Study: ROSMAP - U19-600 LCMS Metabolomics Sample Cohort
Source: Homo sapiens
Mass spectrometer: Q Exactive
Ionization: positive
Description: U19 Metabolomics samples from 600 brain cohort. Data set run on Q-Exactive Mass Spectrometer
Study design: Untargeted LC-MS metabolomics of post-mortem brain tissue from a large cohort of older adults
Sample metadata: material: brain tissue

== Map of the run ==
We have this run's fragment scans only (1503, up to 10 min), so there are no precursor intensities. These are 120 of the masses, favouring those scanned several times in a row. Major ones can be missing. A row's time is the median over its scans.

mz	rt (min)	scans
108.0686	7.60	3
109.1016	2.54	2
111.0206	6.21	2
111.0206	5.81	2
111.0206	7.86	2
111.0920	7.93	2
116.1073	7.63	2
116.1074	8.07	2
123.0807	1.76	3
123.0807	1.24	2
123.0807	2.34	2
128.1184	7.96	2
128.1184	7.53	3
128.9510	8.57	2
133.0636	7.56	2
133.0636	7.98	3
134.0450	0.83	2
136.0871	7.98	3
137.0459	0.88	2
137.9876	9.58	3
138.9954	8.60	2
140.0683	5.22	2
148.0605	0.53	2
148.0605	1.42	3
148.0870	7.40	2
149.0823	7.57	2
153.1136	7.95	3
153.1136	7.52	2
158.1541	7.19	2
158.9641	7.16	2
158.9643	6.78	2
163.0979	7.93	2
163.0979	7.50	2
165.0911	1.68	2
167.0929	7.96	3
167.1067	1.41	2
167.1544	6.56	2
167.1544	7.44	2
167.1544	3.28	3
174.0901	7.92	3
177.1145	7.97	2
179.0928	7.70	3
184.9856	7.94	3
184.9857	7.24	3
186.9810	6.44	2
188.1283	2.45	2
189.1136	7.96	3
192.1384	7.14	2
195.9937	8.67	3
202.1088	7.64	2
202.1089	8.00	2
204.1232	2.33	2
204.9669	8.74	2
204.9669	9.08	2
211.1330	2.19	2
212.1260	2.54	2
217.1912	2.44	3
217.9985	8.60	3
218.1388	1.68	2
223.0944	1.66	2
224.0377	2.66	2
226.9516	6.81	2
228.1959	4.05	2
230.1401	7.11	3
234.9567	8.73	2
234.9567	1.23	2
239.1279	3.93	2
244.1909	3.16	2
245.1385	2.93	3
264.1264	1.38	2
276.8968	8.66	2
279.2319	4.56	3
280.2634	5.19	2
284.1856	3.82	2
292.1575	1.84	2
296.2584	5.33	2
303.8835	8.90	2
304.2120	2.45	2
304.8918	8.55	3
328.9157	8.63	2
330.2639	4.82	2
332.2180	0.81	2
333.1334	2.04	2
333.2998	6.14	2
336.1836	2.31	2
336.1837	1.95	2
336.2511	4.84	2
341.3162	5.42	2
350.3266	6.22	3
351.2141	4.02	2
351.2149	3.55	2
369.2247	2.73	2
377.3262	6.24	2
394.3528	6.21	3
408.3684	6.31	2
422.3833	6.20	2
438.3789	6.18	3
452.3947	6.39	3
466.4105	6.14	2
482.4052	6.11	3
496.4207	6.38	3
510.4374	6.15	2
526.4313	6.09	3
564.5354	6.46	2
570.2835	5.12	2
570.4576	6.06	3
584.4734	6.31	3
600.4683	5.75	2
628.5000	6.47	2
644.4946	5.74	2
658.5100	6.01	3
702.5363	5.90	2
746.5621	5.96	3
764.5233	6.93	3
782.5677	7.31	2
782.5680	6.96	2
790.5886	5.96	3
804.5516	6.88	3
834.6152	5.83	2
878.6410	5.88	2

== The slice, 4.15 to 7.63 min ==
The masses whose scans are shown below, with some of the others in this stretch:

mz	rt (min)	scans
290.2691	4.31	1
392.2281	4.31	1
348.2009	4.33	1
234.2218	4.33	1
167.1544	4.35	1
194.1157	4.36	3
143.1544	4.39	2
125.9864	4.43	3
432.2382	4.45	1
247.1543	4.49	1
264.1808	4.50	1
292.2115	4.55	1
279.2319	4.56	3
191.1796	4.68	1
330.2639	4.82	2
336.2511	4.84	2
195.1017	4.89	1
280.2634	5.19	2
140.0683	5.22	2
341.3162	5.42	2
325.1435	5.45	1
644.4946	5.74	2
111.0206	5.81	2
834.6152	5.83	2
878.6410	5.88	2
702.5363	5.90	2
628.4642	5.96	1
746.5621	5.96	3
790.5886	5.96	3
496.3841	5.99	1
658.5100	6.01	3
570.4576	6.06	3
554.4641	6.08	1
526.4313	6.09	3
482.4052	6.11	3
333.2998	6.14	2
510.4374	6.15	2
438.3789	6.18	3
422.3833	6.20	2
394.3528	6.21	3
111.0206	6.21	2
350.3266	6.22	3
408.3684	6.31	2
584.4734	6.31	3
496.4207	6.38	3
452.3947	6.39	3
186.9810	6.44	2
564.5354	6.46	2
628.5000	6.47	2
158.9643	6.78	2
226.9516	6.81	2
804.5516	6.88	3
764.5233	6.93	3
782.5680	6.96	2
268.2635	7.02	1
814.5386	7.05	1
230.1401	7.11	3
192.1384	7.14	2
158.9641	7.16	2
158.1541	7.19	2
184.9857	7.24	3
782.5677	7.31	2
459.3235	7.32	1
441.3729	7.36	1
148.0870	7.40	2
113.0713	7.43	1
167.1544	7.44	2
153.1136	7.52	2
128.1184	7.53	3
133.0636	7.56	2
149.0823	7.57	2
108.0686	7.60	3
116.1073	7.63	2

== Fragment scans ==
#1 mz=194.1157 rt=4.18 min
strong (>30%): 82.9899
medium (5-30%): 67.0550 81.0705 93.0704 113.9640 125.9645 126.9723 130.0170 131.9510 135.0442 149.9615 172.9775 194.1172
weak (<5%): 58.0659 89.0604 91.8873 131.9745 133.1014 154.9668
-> Reads as inorganic or metal-containing ion. A better scan would help confirm this.

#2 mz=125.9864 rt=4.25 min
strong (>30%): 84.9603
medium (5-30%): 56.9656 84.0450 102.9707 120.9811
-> Reads as calcium adduct ion (CaC3H4NO2+).

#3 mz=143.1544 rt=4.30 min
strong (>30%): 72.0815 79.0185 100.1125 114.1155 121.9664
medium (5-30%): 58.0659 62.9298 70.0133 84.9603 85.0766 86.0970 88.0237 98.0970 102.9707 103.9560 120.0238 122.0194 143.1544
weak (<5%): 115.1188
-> C8H19N2+; most likely C8H18N2 as [M+H]+. No structure assigned.
Peak formulas, by exact mass:
- 58.0659 C3H8N+
- 72.0815 C4H10N+
- 85.0766 C4H9N2+
- 86.0970 C5H12N+
- 98.0970 C6H12N+
- 100.1125 C6H14N+
- 143.1544 C8H19N2+ precursor

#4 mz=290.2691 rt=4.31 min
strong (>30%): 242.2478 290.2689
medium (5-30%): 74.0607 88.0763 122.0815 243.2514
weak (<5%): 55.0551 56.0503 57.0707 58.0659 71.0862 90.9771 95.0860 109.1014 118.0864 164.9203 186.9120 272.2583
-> C16H36NO3+; most likely C16H35NO3 as [M+H]+. No structure assigned. Likely class: Organonitrogen compounds.
Chance of each structure for C16H35NO3 [M+H]+:
- 49% N,N-bis(2-hydroxyethyl)dodecan-1-amine oxide, CCCCCCCCCCCC[N+]([O-])(CCO)CCO
- 51% not listed
Peak formulas, by exact mass:
- 55.0551 C4H7+
- 56.0503 C3H6N+
- 57.0707 C4H9+
- 58.0659 C3H8N+
- 71.0862 C5H11+
- 74.0607 C3H8NO+
- 88.0763 C4H10NO+
- 95.0860 C7H11+
- 109.1014 C8H13+
- 118.0864 C5H12NO2+
- 122.0815 C4H12NO3+
- 242.2478 C15H32NO+
- 272.2583 C16H34NO2+
- 290.2689 C16H36NO3+ precursor

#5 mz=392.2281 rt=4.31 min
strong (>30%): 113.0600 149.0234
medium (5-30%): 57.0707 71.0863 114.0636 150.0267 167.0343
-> Likely C=C(C)C(=O)OCCOCCOCCOCCOCCOC(=O)C(=C)C (C18H30O8, [M+NH4]+).
Chance of each structure for C18H30O8 [M+NH4]+:
- 71% C=C(C)C(=O)OCCOCCOCCOCCOCCOC(=O)C(=C)C
- 29% not listed
Peak formulas, by exact mass:
- 57.0707 C4H9+
- 71.0863 C5H11+
- 113.0600 C6H9O2+ (*CCOC(=O)C(=C)C)
- 149.0234 C8H5O3+
- 167.0343 C8H7O4+

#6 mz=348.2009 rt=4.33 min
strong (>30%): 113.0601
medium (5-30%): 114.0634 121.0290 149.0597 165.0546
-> Likely Tetraethylene glycol dimethacrylate, C=C(C)C(=O)OCCOCCOCCOCCOC(=O)C(=C)C (C16H26O7, [M+NH4]+).
Chance of each structure for C16H26O7 [M+NH4]+:
- 75% Tetraethylene glycol dimethacrylate, C=C(C)C(=O)OCCOCCOCCOCCOC(=O)C(=C)C
- 25% not listed
Peak formulas, by exact mass:
- 113.0601 C6H9O2+ (*CCOC(=O)C(=C)C)
- 121.0290 C7H5O2+
- 149.0597 C9H9O2+
- 165.0546 C9H9O3+

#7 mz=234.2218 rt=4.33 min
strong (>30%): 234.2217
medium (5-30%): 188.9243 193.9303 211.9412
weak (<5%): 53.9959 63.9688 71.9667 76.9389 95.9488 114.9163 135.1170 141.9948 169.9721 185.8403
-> Best ion formula, uncertain: C16H28N+. A better scan would help confirm this.

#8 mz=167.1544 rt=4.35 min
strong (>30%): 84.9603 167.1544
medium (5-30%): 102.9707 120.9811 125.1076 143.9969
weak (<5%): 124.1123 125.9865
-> Best ion formula, uncertain: C10H19N2+. The call may need more than this one scan. Some main peaks are unassigned, so the spectrum may be mixed.

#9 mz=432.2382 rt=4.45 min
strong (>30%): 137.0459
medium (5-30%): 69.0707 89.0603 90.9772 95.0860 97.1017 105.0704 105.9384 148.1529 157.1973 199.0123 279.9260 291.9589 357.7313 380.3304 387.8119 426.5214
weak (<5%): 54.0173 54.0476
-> Composition C24H34NO6+; not identified further. A better scan would help confirm this.

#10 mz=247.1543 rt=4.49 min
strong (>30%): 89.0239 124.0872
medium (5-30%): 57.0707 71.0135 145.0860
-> [M+H]+ of C12H22O5; best candidate, uncertain: dibutyl (s)-malate, CCCCOC(=O)CC(O)C(=O)OCCCC. Likely class: Hydroxy acids and derivatives.
Chance of each structure for C12H22O5 [M+H]+:
- 67% dibutyl (s)-malate, CCCCOC(=O)CC(O)C(=O)OCCCC
- 33% not listed
Peak formulas, by exact mass:
- 57.0707 C4H9+
- 71.0135 C3H3O2+
- 89.0239 C3H5O3+
- 145.0860 C7H13O3+

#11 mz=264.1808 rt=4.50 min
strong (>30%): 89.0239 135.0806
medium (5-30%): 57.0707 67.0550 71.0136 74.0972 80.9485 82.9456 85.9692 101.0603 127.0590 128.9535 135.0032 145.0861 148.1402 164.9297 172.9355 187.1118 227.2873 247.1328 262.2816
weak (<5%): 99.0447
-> Elutes with scan 10, and together they fit one molecule, C12H22O5, as [M+H]+ there and [M+NH4]+ here. [M+NH4]+ of C12H22O5; best candidate, uncertain: dibutyl (s)-malate, CCCCOC(=O)CC(O)C(=O)OCCCC.
Chance of each structure for C12H22O5 [M+NH4]+:
- 68% dibutyl (s)-malate, CCCCOC(=O)CC(O)C(=O)OCCCC
- 32% not listed
Peak formulas, by exact mass:
- 57.0707 C4H9+
- 67.0550 C5H7+
- 71.0136 C3H3O2+
- 89.0239 C3H5O3+
- 99.0447 C5H7O2+
- 101.0603 C5H9O2+
- 135.0806 C9H11O+
- 145.0861 C7H13O3+

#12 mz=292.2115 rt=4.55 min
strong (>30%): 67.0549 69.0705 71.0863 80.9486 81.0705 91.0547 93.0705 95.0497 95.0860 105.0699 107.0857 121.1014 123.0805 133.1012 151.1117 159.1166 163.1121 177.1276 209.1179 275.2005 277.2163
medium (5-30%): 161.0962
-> Small ions: 121.1014 C9H13+, 107.0857 C8H11+, 95.0860 C7H11+, 93.0705 C7H9+, 91.0547 C7H7+, 81.0705 C6H9+. No confident formula. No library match.

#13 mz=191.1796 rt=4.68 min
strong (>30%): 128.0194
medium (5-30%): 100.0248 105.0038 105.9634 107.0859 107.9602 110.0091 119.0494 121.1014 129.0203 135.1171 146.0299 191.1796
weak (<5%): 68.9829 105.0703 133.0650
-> Best ion formula, uncertain: C14H23+. A better scan would help confirm this. Some main peaks are unassigned, so the spectrum may be mixed.

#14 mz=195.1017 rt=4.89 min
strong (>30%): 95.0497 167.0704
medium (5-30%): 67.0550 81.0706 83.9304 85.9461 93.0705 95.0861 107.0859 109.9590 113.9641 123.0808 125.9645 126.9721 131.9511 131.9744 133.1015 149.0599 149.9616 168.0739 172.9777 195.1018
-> C11H15O3+; most likely C11H14O3 as [M+H]+. No structure assigned.
Chance of each structure for C11H14O3 [M+H]+:
- 6% Butyl paraben, CCCCOC(=O)c1ccc(O)cc1
- 4% Ethyl 4-ethoxybenzoate, CCOC(=O)c1ccc(OCC)cc1
- 90% not listed
Peak formulas, by exact mass:
- 67.0550 C5H7+
- 81.0706 C6H9+
- 93.0705 C7H9+
- 95.0497 C6H7O+
- 95.0861 C7H11+
- 107.0859 C8H11+
- 123.0808 C8H11O+
- 133.1015 C10H13+
- 149.0599 C9H9O2+
- 167.0704 C9H11O3+
- 195.1018 C11H15O3+ precursor

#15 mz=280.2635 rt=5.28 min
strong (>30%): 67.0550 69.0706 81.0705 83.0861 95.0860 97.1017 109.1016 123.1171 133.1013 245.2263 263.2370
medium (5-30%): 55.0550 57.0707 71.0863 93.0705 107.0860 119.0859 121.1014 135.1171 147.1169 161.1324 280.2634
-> A weak lead: FA 18:2 amide, C18H33NO, [M+H]+.
Peak formulas, by exact mass:
- 55.0550 C4H7+
- 57.0707 C4H9+
- 67.0550 C5H7+
- 69.0706 C5H9+
- 71.0863 C5H11+
- 81.0705 C6H9+
- 83.0861 C6H11+
- 93.0705 C7H9+
- 95.0860 C7H11+
- 97.1017 C7H13+
- 107.0860 C8H11+
- 109.1016 C8H13+
- 119.0859 C9H11+
- 121.1014 C9H13+
- 123.1171 C9H15+
- 133.1013 C10H13+
- 135.1171 C10H15+
- 147.1169 C11H15+
- 245.2263 C18H29+
- 263.2370 C18H31O+
- 280.2634 C18H34NO+ precursor

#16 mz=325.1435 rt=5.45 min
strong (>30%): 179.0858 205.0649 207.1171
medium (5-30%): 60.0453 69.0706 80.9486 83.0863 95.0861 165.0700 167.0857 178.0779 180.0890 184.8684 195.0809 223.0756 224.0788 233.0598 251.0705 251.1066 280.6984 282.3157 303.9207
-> C20H21O4+; most likely C20H20O4 as [M+H]+. No structure assigned.
Chance of each structure for C20H20O4 [M+H]+:
- 6% CCOC(=O)C1(C(=O)OCC)Cc2ccccc2-c2ccccc21 (in silico)
- 4% diethyl (E)-2,3-diphenylbut-2-enedioate, CCOC(=O)C(=C(C(=O)OCC)c1ccccc1)c1ccccc1
- 3% CCOC(=O)C1c2ccccc2-c2ccccc2C1C(=O)OCC (in silico)
- 87% not listed
Peak formulas, by exact mass:
- 69.0706 C5H9+
- 83.0863 C6H11+
- 95.0861 C7H11+
- 165.0700 C13H9+
- 167.0857 C13H11+
- 179.0858 C14H11+
- 195.0809 C14H11O+
- 205.0649 C15H9O+
- 207.1171 C16H15+
- 223.0756 C15H11O2+
- 251.0705 C16H11O3+
- 251.1066 C17H15O2+

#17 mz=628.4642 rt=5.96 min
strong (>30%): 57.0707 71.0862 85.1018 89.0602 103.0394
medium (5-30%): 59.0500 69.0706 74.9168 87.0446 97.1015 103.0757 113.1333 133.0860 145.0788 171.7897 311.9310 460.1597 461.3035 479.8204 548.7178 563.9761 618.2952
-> [M+NH4]+ of C31H62O11; a weak lead is CCCCCCCCCCCCCOCCOCCOCCOCCOCCOCCOCCOCCOCC(=O)O or something close to it. Likely class: Carboxylic acids and derivatives.
Peak formulas, by exact mass:
- 57.0707 C4H9+
- 59.0500 C3H7O+
- 69.0706 C5H9+
- 71.0862 C5H11+
- 85.1018 C6H13+
- 87.0446 C4H7O2+
- 89.0602 C4H9O2+
- 97.1015 C7H13+
- 103.0394 C4H7O3+
- 103.0757 C5H11O2+
- 113.1333 C8H17+
- 133.0860 C6H13O3+

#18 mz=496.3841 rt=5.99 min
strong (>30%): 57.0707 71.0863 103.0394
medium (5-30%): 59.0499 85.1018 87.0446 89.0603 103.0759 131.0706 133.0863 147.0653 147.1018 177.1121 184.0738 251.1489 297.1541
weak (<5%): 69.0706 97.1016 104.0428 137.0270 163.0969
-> [M+NH4]+ of C25H50O8; a weak lead is CCCCCCCCCCCCCOCCOCCOCCOCCOCCOCC(=O)O or something close to it. Likely class: Carboxylic acids and derivatives.
Peak formulas, by exact mass:
- 57.0707 C4H9+
- 59.0499 C3H7O+
- 69.0706 C5H9+
- 71.0863 C5H11+
- 85.1018 C6H13+
- 87.0446 C4H7O2+
- 89.0603 C4H9O2+
- 97.1016 C7H13+
- 103.0394 C4H7O3+
- 103.0759 C5H11O2+
- 131.0706 C6H11O3+
- 133.0863 C6H13O3+
- 147.0653 C6H11O4+
- 147.1018 C7H15O3+
- 163.0969 C7H15O4+
- 177.1121 C8H17O4+
- 251.1489 C11H23O6+

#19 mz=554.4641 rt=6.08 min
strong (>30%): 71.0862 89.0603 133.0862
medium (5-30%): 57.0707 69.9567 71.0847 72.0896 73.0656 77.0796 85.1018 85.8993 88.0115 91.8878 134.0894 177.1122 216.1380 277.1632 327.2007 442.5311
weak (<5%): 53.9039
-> [M+NH4]+ of C29H60O8; a weak lead is CCCCCCCCCCCCCCCOCCOCCOCCOCCOCCOCCOCCO or something close to it.
Chance of each structure for C29H60O8 [M+NH4]+:
- 48% CCCCCCCCCCCCCCCOCCOCCOCCOCCOCCOCCOCCO
- 4% CC(C)CCCC(C)CCCC(C)CCOCCOCCOCCOCCOCCOCCOCCO
- 48% not listed
Peak formulas, by exact mass:
- 57.0707 C4H9+
- 71.0847 C5H11+
- 71.0862 C5H11+
- 73.0656 C4H9O+
- 85.1018 C6H13+
- 216.1380 C14H18NO+

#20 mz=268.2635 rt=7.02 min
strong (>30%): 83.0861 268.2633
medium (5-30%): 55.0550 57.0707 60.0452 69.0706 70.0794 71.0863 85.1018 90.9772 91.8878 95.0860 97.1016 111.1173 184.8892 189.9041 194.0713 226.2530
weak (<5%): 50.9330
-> Best ion formula, uncertain: C17H34NO+.
Peak formulas, by exact mass:
- 55.0550 C4H7+
- 57.0707 C4H9+
- 60.0452 C2H6NO+
- 69.0706 C5H9+
- 71.0863 C5H11+
- 83.0861 C6H11+
- 85.1018 C6H13+
- 95.0860 C7H11+
- 97.1016 C7H13+
- 111.1173 C8H15+
- 226.2530 C15H32N+
- 268.2633 C17H34NO+ precursor

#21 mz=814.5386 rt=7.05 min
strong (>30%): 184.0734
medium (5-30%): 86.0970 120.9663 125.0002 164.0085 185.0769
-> Best ion formula, uncertain: C45H78NNaO8P+. This ion alone may not settle the call.
Peak formulas, by exact mass:
- 86.0970 C5H12N+
- 164.0085 C2H8NNaO4P+

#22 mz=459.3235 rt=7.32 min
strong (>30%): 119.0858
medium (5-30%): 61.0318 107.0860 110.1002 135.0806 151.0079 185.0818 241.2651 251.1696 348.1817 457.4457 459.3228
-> Best ion formula, uncertain: C30H44NaO2+. This ion alone may not settle the call.
Peak formulas, by exact mass:
- 107.0860 C8H11+
- 119.0858 C9H11+
- 135.0806 C9H11O+
- 459.3228 C30H44NaO2+ precursor

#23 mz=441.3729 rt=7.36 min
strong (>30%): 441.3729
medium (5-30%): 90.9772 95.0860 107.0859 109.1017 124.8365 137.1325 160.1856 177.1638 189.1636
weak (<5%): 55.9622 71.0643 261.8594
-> Best ion formula, uncertain: C30H49O2+.
Peak formulas, by exact mass:
- 95.0860 C7H11+
- 107.0859 C8H11+
- 109.1017 C8H13+
- 137.1325 C10H17+
- 177.1638 C13H21+
- 189.1636 C14H21+
- 441.3729 C30H49O2+ precursor

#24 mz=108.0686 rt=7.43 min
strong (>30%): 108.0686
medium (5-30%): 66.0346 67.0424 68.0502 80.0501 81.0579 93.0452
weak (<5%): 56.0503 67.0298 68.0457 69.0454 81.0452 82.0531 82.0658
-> Neutral losses: HCN to 81.0579. Small ions: 93.0452 C5H5N2+, 81.0452 C4H5N2+, 80.0501 C5H6N+. No confident formula. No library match.

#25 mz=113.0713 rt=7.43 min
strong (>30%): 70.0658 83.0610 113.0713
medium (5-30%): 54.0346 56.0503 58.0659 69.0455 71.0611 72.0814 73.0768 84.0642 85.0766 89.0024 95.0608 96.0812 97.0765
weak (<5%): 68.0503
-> C5H9N2O+; most likely C5H8N2O as [M+H]+. No structure assigned.
Peak formulas, by exact mass:
- 54.0346 C3H4N+
- 56.0503 C3H6N+
- 58.0659 C3H8N+
- 68.0503 C4H6N+
- 69.0455 C3H5N2+
- 70.0658 C4H8N+
- 71.0611 C3H7N2+
- 83.0610 C4H7N2+
- 85.0766 C4H9N2+
- 95.0608 C5H7N2+
- 113.0713 C5H9N2O+ precursor

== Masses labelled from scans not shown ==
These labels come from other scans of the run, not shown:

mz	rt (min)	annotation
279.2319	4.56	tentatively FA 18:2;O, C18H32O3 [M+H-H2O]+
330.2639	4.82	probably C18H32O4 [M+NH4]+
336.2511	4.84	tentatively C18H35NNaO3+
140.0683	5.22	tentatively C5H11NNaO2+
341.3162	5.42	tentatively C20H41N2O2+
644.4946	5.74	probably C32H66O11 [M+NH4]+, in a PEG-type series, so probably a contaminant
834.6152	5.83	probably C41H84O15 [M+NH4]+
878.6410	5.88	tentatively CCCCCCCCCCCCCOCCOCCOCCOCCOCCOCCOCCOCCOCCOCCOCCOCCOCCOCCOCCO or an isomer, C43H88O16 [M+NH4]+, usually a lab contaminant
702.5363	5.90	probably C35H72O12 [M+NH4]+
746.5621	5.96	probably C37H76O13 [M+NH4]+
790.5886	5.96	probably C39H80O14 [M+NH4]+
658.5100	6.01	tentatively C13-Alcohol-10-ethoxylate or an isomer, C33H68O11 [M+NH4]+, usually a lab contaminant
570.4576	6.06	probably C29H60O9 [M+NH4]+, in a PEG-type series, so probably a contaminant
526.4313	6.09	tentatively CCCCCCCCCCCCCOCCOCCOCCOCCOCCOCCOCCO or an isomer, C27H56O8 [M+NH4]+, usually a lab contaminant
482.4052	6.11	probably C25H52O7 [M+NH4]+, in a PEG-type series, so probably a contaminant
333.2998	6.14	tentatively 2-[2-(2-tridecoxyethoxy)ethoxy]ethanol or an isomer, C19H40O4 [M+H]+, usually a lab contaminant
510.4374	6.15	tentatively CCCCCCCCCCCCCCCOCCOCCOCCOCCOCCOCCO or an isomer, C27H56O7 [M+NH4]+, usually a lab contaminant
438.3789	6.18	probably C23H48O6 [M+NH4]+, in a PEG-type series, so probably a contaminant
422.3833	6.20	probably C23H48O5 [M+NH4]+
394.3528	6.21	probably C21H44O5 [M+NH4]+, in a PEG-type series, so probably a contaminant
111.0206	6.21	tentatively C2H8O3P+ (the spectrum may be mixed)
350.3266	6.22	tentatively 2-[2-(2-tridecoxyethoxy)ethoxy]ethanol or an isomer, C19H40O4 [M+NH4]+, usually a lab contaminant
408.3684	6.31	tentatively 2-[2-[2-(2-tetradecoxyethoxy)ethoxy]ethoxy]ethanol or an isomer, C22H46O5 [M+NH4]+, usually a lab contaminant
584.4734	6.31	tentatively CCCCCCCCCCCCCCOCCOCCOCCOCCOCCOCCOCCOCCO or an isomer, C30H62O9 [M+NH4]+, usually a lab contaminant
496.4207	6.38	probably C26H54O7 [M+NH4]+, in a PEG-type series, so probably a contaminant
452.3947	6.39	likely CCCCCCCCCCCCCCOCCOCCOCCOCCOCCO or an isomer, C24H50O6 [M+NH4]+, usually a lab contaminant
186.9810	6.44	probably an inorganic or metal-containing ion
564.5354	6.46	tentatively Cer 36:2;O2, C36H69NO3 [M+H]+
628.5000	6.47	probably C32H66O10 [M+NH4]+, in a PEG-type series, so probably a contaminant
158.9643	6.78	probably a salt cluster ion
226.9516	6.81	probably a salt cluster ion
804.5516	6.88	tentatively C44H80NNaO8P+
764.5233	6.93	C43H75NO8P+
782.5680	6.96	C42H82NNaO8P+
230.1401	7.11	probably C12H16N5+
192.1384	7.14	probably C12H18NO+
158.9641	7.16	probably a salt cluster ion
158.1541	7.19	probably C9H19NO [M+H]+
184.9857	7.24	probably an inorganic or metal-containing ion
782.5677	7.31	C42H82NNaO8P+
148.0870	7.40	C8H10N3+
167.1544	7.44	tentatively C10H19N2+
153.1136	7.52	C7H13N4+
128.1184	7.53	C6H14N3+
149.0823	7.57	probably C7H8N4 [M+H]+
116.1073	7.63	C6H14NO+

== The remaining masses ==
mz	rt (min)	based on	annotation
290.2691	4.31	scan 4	probably C16H35NO3 [M+H]+
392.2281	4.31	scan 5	likely C=C(C)C(=O)OCCOCCOCCOCCOCCOC(=O)C(=C)C, C18H30O8 [M+NH4]+, usually a lab contaminant
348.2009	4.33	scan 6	likely Tetraethylene glycol dimethacrylate, C16H26O7 [M+NH4]+, usually a lab contaminant
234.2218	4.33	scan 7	tentatively C16H28N+
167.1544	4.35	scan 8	tentatively C10H19N2+ (the spectrum may be mixed)
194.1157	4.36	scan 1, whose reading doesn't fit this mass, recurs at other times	unlabelled (perhaps background, or a peak's tail)
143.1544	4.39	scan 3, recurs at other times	probably C8H18N2 [M+H]+ (perhaps background, or a peak's tail)
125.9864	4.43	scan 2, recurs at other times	probably a calcium adduct ion (perhaps background, or a peak's tail)
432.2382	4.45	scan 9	probably C24H34NO6+
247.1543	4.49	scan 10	tentatively dibutyl (s)-malate, C12H22O5 [M+H]+, usually a lab contaminant
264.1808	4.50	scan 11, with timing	probably [M+NH4]+ of the molecule that gives 247.1543 (tentatively dibutyl (s)-malate), usually a lab contaminant
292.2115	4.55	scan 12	unlabelled
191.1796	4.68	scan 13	tentatively C14H23+ (the spectrum may be mixed)
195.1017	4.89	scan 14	probably C11H14O3 [M+H]+
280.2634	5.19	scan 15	tentatively FA 18:2 amide, C18H33NO [M+H]+
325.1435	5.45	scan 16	probably C20H20O4 [M+H]+
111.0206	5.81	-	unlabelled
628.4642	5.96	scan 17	tentatively CCCCCCCCCCCCCOCCOCCOCCOCCOCCOCCOCCOCCOCC(=O)O or an isomer, C31H62O11 [M+NH4]+, usually a lab contaminant
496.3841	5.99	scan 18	tentatively CCCCCCCCCCCCCOCCOCCOCCOCCOCCOCC(=O)O or an isomer, C25H50O8 [M+NH4]+, usually a lab contaminant
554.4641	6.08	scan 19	tentatively CCCCCCCCCCCCCCCOCCOCCOCCOCCOCCOCCOCCO or an isomer, C29H60O8 [M+NH4]+, usually a lab contaminant
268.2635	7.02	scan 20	tentatively C17H34NO+
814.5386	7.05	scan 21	tentatively C45H78NNaO8P+
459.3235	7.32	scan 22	tentatively C30H44NaO2+
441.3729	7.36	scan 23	tentatively C30H49O2+
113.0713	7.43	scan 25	probably C5H8N2O [M+H]+
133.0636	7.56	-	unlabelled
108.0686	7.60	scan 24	unlabelled

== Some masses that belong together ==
- At 4.49 min, 2 masses probably come from one molecule, tentatively dibutyl (s)-malate (C12H22O5), usually a lab contaminant: 247.1543 [M+H]+ and 264.1808 [M+NH4]+.